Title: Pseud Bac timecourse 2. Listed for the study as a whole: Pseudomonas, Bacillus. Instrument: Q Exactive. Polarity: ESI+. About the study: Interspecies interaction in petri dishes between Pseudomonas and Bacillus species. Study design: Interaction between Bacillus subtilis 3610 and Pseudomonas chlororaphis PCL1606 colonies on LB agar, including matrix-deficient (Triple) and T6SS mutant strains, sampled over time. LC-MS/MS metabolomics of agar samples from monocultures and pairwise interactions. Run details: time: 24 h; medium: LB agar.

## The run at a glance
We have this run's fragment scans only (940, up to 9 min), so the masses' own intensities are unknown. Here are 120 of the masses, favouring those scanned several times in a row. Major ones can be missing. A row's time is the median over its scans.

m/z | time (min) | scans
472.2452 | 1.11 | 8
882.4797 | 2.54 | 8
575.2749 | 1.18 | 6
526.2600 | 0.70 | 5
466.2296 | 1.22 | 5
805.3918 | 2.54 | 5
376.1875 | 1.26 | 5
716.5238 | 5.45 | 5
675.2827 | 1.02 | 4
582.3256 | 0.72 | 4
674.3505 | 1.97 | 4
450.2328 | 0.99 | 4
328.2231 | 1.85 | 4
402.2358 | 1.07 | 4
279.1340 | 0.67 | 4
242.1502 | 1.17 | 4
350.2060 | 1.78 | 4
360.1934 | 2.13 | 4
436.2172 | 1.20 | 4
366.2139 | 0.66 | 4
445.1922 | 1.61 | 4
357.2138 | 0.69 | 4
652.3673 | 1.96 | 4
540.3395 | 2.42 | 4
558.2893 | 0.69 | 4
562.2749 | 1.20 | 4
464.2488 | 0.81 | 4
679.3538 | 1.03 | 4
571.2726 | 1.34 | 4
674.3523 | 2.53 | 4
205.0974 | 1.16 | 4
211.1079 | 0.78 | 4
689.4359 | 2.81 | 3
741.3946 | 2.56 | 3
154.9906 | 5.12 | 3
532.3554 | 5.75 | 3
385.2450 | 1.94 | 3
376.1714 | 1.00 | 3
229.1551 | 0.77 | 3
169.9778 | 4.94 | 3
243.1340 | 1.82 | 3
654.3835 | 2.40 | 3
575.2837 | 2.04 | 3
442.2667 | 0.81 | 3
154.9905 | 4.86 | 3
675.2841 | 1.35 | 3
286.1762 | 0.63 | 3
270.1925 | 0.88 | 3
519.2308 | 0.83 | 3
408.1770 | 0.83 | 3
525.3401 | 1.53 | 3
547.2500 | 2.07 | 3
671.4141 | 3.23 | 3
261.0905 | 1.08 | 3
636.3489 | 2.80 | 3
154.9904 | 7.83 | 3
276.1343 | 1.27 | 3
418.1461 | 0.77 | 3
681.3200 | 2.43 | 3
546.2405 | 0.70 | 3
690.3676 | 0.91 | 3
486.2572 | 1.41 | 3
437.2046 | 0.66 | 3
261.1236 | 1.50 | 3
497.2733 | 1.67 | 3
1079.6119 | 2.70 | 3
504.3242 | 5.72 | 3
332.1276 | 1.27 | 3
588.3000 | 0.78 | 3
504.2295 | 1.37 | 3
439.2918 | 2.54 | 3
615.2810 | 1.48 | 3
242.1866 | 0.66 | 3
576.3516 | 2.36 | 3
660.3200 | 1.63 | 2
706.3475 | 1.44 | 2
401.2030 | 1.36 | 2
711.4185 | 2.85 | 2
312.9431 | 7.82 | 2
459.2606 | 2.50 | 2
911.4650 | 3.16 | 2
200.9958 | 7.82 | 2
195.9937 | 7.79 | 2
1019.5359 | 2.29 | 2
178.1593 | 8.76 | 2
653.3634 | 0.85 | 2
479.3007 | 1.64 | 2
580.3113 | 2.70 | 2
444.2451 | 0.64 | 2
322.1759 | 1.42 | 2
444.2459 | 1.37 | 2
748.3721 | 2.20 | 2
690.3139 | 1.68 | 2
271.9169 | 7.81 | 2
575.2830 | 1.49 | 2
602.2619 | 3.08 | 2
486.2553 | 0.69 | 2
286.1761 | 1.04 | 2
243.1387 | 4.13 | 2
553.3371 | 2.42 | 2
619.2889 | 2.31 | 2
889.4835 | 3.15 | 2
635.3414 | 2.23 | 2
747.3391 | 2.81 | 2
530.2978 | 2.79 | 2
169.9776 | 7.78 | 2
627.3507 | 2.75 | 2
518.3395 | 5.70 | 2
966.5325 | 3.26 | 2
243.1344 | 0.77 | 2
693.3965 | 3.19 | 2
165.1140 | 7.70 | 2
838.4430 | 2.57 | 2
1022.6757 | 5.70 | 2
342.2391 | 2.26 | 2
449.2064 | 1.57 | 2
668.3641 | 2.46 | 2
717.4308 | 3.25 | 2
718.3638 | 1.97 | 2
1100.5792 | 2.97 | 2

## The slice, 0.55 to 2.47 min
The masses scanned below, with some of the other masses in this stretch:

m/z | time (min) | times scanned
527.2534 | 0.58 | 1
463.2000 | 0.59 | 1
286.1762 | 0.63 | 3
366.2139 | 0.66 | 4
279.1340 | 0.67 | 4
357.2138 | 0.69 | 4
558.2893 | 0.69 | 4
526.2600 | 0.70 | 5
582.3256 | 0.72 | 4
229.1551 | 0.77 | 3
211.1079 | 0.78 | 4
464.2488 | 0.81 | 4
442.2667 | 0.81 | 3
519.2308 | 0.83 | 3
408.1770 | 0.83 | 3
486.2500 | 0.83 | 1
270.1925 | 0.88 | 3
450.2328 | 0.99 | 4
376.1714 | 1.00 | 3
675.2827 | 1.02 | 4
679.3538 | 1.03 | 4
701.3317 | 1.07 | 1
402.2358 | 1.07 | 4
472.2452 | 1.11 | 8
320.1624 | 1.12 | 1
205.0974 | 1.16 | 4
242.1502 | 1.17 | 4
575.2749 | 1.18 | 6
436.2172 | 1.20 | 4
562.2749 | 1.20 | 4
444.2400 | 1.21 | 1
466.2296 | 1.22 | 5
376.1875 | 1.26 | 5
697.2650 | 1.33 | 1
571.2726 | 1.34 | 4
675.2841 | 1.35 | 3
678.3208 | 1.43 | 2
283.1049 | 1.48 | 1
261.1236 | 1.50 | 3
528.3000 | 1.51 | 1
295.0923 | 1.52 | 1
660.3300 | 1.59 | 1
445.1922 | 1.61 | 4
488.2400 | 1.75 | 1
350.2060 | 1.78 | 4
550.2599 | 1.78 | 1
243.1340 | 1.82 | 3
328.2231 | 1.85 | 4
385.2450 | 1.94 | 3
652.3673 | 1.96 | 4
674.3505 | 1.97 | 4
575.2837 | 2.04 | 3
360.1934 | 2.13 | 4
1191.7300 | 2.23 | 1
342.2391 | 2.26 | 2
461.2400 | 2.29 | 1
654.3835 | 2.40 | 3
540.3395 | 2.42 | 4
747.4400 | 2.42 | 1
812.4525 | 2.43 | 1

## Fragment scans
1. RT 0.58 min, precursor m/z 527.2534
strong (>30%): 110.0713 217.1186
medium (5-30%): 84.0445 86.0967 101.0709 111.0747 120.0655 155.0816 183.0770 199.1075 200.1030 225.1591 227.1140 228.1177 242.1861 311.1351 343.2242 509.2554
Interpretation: Low-mass fragments fit 155.0816 C7H11N2O2+, 120.0655 C4H10NO3+, 110.0713 C5H8N3+, 101.0709 C4H9N2O+, 86.0967 C5H12N+, 84.0445 C4H6NO+.

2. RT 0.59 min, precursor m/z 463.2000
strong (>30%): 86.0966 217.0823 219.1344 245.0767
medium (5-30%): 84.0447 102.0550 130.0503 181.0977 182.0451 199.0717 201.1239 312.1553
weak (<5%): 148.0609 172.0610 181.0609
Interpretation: Low-mass fragments fit 130.0503 C5H8NO3+, 102.0550 C4H8NO2+, 86.0966 C5H12N+, 84.0447 C4H6NO+.

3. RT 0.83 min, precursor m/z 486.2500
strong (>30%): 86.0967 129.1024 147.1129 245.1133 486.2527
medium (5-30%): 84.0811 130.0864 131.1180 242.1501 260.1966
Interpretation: Low-mass fragments fit 147.1129 C6H15N2O2+, 131.1180 C6H15N2O+, 130.0864 C6H12NO2+, 129.1024 C6H13N2O+, 86.0967 C5H12N+, 84.0811 C5H10N+.

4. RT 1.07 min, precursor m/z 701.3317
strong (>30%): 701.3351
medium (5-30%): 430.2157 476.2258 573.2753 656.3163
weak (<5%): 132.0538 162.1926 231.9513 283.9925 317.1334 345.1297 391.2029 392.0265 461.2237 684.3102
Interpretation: Ion formula probably C29H46N10NaO9+. Estimated probability 0.61.
Possible structures for C29H46N10O9 [M+Na]+ (probability):
- 10% CC(C)CC(NC(=O)CNC(=O)C(CCC(N)=O)NC(=O)C(N)Cc1cnc[nH]1)C(=O)N1CCCC1C(=O)NC(CCC(N)=O)C(=O)O
- 90% other
Peak formulas, by exact mass:
- m/z 132.0538 C5H7N3Na+
- m/z 684.3102 C29H43N9NaO9+
- m/z 701.3351 C29H46N10NaO9+ (precursor)

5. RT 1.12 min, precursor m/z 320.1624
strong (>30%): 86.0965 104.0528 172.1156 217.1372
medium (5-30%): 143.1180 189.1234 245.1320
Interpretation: C13H26N3O4S+; most likely C13H25N3O4S as [M+H]+. No structure assigned. Estimated probability 0.76.
Possible structures for C13H25N3O4S [M+H]+ (probability):
- 18% Met-Leu-Gly, CSCCC(N)C(=O)NC(CC(C)C)C(=O)NCC(=O)O
- 8% Met-Ile-Gly, CCC(C)C(NC(=O)C(N)CCSC)C(=O)NCC(=O)O
- 4% Leu-Met-Gly, CSCCC(NC(=O)C(N)CC(C)C)C(=O)NCC(=O)O
- 70% other
Peak formulas, by exact mass:
- m/z 86.0965 C5H12N+
- m/z 104.0528 C4H10NS+
- m/z 143.1180 C7H15N2O+
- m/z 172.1156 C9H18NS+
- m/z 189.1234 C8H17N2O3+
- m/z 217.1372 C10H21N2OS+
- m/z 245.1320 C11H21N2O2S+

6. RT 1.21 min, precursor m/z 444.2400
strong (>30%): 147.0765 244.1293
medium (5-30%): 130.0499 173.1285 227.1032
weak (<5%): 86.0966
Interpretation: Low-mass fragments fit 147.0765 C5H11N2O3+, 130.0499 C5H8NO3+.

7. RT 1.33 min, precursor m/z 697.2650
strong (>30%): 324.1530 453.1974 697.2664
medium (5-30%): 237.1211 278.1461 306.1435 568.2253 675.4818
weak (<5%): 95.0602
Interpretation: C27H42N6NaO14+; most likely C27H42N6O14 as [M+Na]+. No structure assigned. This scan alone may not settle the call. Estimated probability 0.83.
Peak formulas, by exact mass:
- m/z 95.0602 C5H7N2+
- m/z 237.1211 C10H18N2NaO3+
- m/z 278.1461 C9H20N5O5+
- m/z 306.1435 C13H21N3NaO4+
- m/z 697.2664 C27H42N6NaO14+ (precursor)

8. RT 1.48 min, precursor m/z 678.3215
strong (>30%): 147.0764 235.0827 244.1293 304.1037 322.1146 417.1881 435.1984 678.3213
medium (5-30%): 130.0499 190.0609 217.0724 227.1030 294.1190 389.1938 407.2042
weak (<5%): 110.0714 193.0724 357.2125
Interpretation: Ion formula probably C29H44N9O10+. Estimated probability 0.85. Class: Polypeptides.
Peak formulas, by exact mass:
- m/z 110.0714 C5H8N3+
- m/z 130.0499 C5H8NO3+
- m/z 147.0764 C5H11N2O3+
- m/z 190.0609 C9H8N3O2+
- m/z 193.0724 C8H9N4O2+
- m/z 217.0724 C10H9N4O2+
- m/z 227.1030 C10H15N2O4+
- m/z 235.0827 C10H11N4O3+
- m/z 244.1293 C10H18N3O4+
- m/z 678.3213 C29H44N9O10+ (precursor)

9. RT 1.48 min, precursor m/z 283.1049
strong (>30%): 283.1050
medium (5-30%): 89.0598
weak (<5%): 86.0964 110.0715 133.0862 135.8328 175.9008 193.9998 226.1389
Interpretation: C14H16N2NaO3+; most likely C14H16N2O3 as [M+Na]+. No structure assigned. This scan alone may not settle the call. Estimated probability 0.76.
Possible structures for C14H16N2O3 [M+Na]+ (probability):
- 25% cyclo(tyrosyl-prolyl), O=C1NC(Cc2ccc(O)cc2)C(=O)N2CCCC12
- 8% cyclo(Phe-4-Hyp), O=C1C(Cc2ccccc2)N=C(O)C2CC(O)CN12
- 67% other
Peak formulas, by exact mass:
- m/z 86.0964 C5H12N+
- m/z 283.1050 C14H16N2NaO3+ (precursor)

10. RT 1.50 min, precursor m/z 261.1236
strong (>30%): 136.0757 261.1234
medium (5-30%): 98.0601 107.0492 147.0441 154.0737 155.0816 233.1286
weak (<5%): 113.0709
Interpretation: Appears at about the same time as scan 9, and the two masses fit one molecule, C14H16N2O3, as [M+Na]+ there and [M+H]+ here. C14H16N2O3, seen as [M+H]+. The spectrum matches cyclo(tyrosyl-prolyl), C1(O)=NC(Cc2ccc(O)cc2)C(=O)N2CCCC12 (MSI level 2).
Peak formulas, by exact mass:
- m/z 98.0601 C5H8NO+
- m/z 107.0492 C7H7O+ hydroxybenzyl
- m/z 113.0709 C5H9N2O+
- m/z 136.0757 C8H10NO+ tyrosine immonium
- m/z 147.0441 C9H7O2+
- m/z 155.0816 C7H11N2O2+
- m/z 233.1286 C13H17N2O2+
- m/z 261.1234 C14H17N2O3+ (precursor)

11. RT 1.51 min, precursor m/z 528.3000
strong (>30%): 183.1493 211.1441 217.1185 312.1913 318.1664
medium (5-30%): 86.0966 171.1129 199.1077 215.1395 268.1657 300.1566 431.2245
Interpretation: Low-mass fragments fit 171.1129 C8H15N2O2+, 86.0966 C5H12N+.

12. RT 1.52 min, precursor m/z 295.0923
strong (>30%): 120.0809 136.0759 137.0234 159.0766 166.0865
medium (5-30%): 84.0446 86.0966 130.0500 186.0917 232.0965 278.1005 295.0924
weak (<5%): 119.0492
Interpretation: C13H15N2O6+; most likely C13H14N2O6 as [M+H]+. No structure assigned. Estimated probability 0.75.
Peak formulas, by exact mass:
- m/z 84.0446 C4H6NO+
- m/z 119.0492 C8H7O+
- m/z 120.0809 C8H10N+
- m/z 130.0500 C5H8NO3+
- m/z 136.0759 C8H10NO+
- m/z 137.0234 C7H5O3+
- m/z 159.0766 C6H11N2O3+
- m/z 166.0865 C9H12NO2+
- m/z 186.0917 C12H12NO+
- m/z 295.0924 C13H15N2O6+ (precursor)

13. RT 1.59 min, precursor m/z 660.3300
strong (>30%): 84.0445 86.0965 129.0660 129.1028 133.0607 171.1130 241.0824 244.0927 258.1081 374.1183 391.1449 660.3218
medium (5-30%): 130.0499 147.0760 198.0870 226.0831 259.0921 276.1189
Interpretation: Low-mass fragments fit 171.1130 C8H15N2O2+, 147.0760 C5H11N2O3+, 130.0499 C5H8NO3+, 129.1028 C6H13N2O+, 129.0660 C5H9N2O2+, 86.0965 C5H12N+, 84.0445 C4H6NO+.

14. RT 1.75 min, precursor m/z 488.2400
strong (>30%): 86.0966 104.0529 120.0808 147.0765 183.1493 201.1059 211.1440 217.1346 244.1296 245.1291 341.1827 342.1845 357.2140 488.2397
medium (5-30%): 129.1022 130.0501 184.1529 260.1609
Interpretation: Formula candidates: C25H34N3O7+, score 0.24. Low-mass fragments fit 147.0765 C5H11N2O3+, 130.0501 C5H8NO3+, 129.1022 C6H13N2O+, 120.0808 C8H10N+, 86.0966 C5H12N+.

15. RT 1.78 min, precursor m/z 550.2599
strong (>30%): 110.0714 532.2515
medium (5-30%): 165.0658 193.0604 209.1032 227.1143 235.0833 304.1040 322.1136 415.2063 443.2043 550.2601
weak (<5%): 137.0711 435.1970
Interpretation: Ion formula probably C24H36N7O8+. This scan alone may not settle the call. Estimated probability 0.70.
Peak formulas, by exact mass:
- m/z 110.0714 C5H8N3+
- m/z 137.0711 C7H9N2O+
- m/z 165.0658 C8H9N2O2+
- m/z 193.0604 C9H9N2O3+
- m/z 209.1032 C9H13N4O2+
- m/z 227.1143 C9H15N4O3+
- m/z 235.0833 C10H11N4O3+
- m/z 322.1136 C13H16N5O5+
- m/z 435.1970 C19H27N6O6+
- m/z 443.2043 C21H27N6O5+
- m/z 532.2515 C24H34N7O7+
- m/z 550.2601 C24H36N7O8+ (precursor)

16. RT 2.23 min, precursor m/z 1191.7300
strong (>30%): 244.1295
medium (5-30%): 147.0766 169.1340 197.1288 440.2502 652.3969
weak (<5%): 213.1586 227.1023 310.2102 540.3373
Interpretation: Low-mass fragments fit 169.1340 C9H17N2O+, 147.0766 C5H11N2O3+.

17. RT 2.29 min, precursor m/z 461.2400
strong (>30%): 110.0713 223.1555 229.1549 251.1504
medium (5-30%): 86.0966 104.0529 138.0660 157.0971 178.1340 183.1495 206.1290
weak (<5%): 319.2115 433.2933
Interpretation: Formula candidates: C23H33N4O6+, score 0.30. Low-mass fragments fit 157.0971 C7H13N2O2+, 138.0660 C6H8N3O+, 110.0713 C5H8N3+, 86.0966 C5H12N+.

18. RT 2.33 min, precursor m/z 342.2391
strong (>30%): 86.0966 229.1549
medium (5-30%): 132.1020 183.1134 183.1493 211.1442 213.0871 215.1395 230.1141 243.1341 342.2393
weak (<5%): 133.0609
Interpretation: Likely diprotin A, CCC(C)C(N)C(=O)N1CCCC1C(=O)NC(C(=O)O)C(C)CC or a close isomer (C17H31N3O4, [M+H]+). Estimated probability 0.89.
Peak formulas, by exact mass:
- m/z 86.0966 C5H12N+
- m/z 132.1020 C6H14NO2+
- m/z 133.0609 C4H9N2O3+
- m/z 183.1134 C9H15N2O2+
- m/z 183.1493 C10H19N2O+
- m/z 211.1442 C11H19N2O2+
- m/z 213.0871 C9H13N2O4+
- m/z 215.1395 C10H19N2O3+
- m/z 229.1549 C11H21N2O3+
- m/z 230.1141 C9H16N3O4+
- m/z 243.1341 C11H19N2O4+
- m/z 342.2393 C17H32N3O4+ (precursor)

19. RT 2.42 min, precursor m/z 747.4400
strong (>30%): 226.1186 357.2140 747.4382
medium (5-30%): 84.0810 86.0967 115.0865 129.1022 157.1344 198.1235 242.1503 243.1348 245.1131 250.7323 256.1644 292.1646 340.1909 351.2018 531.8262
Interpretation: [M+H]+ of C36H58N8O9; a weak lead is CC(C)CC(NC(=O)C(CCC(N)=O)NC(=O)C1CCCN1C(=O)C(NC(=O)C(CCCCN)NC(=O)C(N)Cc1ccc(O)cc1)C(C)C)C(=O)O or something close to it. Estimated probability 0.52. Class: Carboxylic acids and derivatives.
Possible structures for C36H58N8O9 [M+H]+ (probability):
- 21% CC(C)CC(NC(=O)C(CCC(N)=O)NC(=O)C1CCCN1C(=O)C(NC(=O)C(CCCCN)NC(=O)C(N)Cc1ccc(O)cc1)C(C)C)C(=O)O
- 79% other
Peak formulas, by exact mass:
- m/z 84.0810 C5H10N+
- m/z 86.0967 C5H12N+
- m/z 115.0865 C5H11N2O+
- m/z 129.1022 C6H13N2O+
- m/z 157.1344 C8H17N2O+
- m/z 198.1235 C9H16N3O2+
- m/z 226.1186 C10H16N3O3+
- m/z 242.1503 C11H20N3O3+
- m/z 245.1131 C10H17N2O5+
- m/z 340.1909 C21H26NO3+
- m/z 747.4382 C36H59N8O9+ (precursor)

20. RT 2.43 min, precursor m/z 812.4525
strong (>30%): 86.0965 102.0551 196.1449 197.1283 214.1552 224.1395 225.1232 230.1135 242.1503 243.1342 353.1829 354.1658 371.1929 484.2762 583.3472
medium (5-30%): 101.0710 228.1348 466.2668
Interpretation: C36H62N9O12+; most likely C36H61N9O12 as [M+H]+. No structure assigned. Estimated probability 0.81.
Peak formulas, by exact mass:
- m/z 86.0965 C5H12N+
- m/z 101.0710 C4H9N2O+
- m/z 102.0551 C4H8NO2+
- m/z 196.1449 C10H18N3O+
- m/z 197.1283 C10H17N2O2+
- m/z 214.1552 C10H20N3O2+
- m/z 224.1395 C11H18N3O2+
- m/z 225.1232 C11H17N2O3+
- m/z 228.1348 C10H18N3O3+
- m/z 230.1135 C9H16N3O4+
- m/z 242.1503 C11H20N3O3+
- m/z 243.1342 C11H19N2O4+
- m/z 354.1658 C16H24N3O6+

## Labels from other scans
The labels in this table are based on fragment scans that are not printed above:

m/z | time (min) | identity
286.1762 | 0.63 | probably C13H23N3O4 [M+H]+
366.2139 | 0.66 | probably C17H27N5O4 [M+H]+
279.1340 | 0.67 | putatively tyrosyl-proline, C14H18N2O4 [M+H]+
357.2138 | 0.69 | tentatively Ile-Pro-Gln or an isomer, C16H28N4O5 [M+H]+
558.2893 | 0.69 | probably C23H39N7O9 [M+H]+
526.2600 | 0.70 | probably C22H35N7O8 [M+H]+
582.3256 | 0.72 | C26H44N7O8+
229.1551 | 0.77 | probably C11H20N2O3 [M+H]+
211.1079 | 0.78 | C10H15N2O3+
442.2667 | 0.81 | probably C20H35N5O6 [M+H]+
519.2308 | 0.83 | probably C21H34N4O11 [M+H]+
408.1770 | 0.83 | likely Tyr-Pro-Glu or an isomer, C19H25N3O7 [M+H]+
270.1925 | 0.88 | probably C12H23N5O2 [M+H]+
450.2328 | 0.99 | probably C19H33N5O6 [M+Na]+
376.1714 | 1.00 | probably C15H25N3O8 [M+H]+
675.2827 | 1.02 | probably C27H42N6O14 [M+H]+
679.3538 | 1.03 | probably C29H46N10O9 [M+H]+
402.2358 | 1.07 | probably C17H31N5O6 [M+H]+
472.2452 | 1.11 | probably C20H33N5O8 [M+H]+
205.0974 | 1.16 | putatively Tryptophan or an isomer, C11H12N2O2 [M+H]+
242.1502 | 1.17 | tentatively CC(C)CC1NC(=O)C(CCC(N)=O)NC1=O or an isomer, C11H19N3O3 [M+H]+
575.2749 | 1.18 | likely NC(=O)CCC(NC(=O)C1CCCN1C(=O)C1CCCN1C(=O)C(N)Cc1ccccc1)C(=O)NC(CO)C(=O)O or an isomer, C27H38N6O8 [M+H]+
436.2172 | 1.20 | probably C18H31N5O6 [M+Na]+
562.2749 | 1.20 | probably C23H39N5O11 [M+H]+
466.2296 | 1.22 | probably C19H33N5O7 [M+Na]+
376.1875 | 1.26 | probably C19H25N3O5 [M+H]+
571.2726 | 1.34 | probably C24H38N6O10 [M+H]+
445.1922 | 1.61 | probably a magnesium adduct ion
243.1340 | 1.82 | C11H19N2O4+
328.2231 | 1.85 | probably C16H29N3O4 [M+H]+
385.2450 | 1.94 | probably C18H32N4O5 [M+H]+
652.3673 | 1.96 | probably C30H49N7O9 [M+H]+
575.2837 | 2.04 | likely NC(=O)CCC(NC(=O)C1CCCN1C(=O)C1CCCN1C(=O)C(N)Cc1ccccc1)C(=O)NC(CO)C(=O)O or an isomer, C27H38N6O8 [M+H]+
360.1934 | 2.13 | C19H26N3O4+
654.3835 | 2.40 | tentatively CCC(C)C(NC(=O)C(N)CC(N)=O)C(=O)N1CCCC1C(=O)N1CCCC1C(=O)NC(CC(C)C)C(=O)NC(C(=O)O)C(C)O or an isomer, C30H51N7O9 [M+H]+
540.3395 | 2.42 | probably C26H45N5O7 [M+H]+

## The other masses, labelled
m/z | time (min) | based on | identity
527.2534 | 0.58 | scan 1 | unlabelled
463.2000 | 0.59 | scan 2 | unlabelled
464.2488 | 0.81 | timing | probably [M+Na]+ of the molecule that gives 442.2667 (C20H35N5O6)
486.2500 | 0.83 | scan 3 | unlabelled
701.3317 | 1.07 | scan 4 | tentatively C29H46N10NaO9+
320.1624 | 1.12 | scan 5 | probably C13H25N3O4S [M+H]+
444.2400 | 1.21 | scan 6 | unlabelled
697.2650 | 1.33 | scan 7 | probably C27H42N6O14 [M+Na]+
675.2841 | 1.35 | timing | probably [M+H]+ of the molecule that gives 697.2650 (C27H42N6O14)
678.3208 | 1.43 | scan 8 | tentatively C29H44N9O10+
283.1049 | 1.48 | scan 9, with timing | probably [M+Na]+ of the molecule that gives 261.1236 (putatively cyclo(tyrosyl-prolyl))
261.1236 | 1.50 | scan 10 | putatively cyclo(tyrosyl-prolyl), C14H16N2O3 [M+H]+
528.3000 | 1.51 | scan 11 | unlabelled
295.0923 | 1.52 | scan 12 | probably C13H14N2O6 [M+H]+
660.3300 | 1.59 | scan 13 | unlabelled
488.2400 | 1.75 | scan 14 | unlabelled
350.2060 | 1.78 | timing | probably [M+Na]+ of the molecule that gives 328.2231 (C16H29N3O4)
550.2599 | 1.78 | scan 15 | tentatively C24H36N7O8+
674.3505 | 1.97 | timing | probably [M+Na]+ of the molecule that gives 652.3673 (C30H49N7O9)
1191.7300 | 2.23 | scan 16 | unlabelled
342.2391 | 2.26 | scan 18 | likely diprotin A or an isomer, C17H31N3O4 [M+H]+
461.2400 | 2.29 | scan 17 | unlabelled
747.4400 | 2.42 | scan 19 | tentatively CC(C)CC(NC(=O)C(CCC(N)=O)NC(=O)C1CCCN1C(=O)C(NC(=O)C(CCCCN)NC(=O)C(N)Cc1ccc(O)cc1)C(C)C)C(=O)O or an isomer, C36H58N8O9 [M+H]+
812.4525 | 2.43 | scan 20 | probably C36H61N9O12 [M+H]+

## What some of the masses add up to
- At 0.81 min, 2 masses probably come from one molecule, C20H35N5O6: 442.2667 [M+H]+ and 464.2488 [M+Na]+.
- At 1.33 min, 2 masses probably come from one molecule, C27H42N6O14: 697.2650 [M+Na]+ and 675.2841 [M+H]+.
- At 1.50 min, 2 masses probably come from one molecule, putatively cyclo(tyrosyl-prolyl) (C14H16N2O3): 261.1236 [M+H]+ and 283.1049 [M+Na]+.
- At 1.85 min, 2 masses probably come from one molecule, C16H29N3O4: 328.2231 [M+H]+ and 350.2060 [M+Na]+.
- At 1.96 min, 2 masses probably come from one molecule, C30H49N7O9: 652.3673 [M+H]+ and 674.3505 [M+Na]+.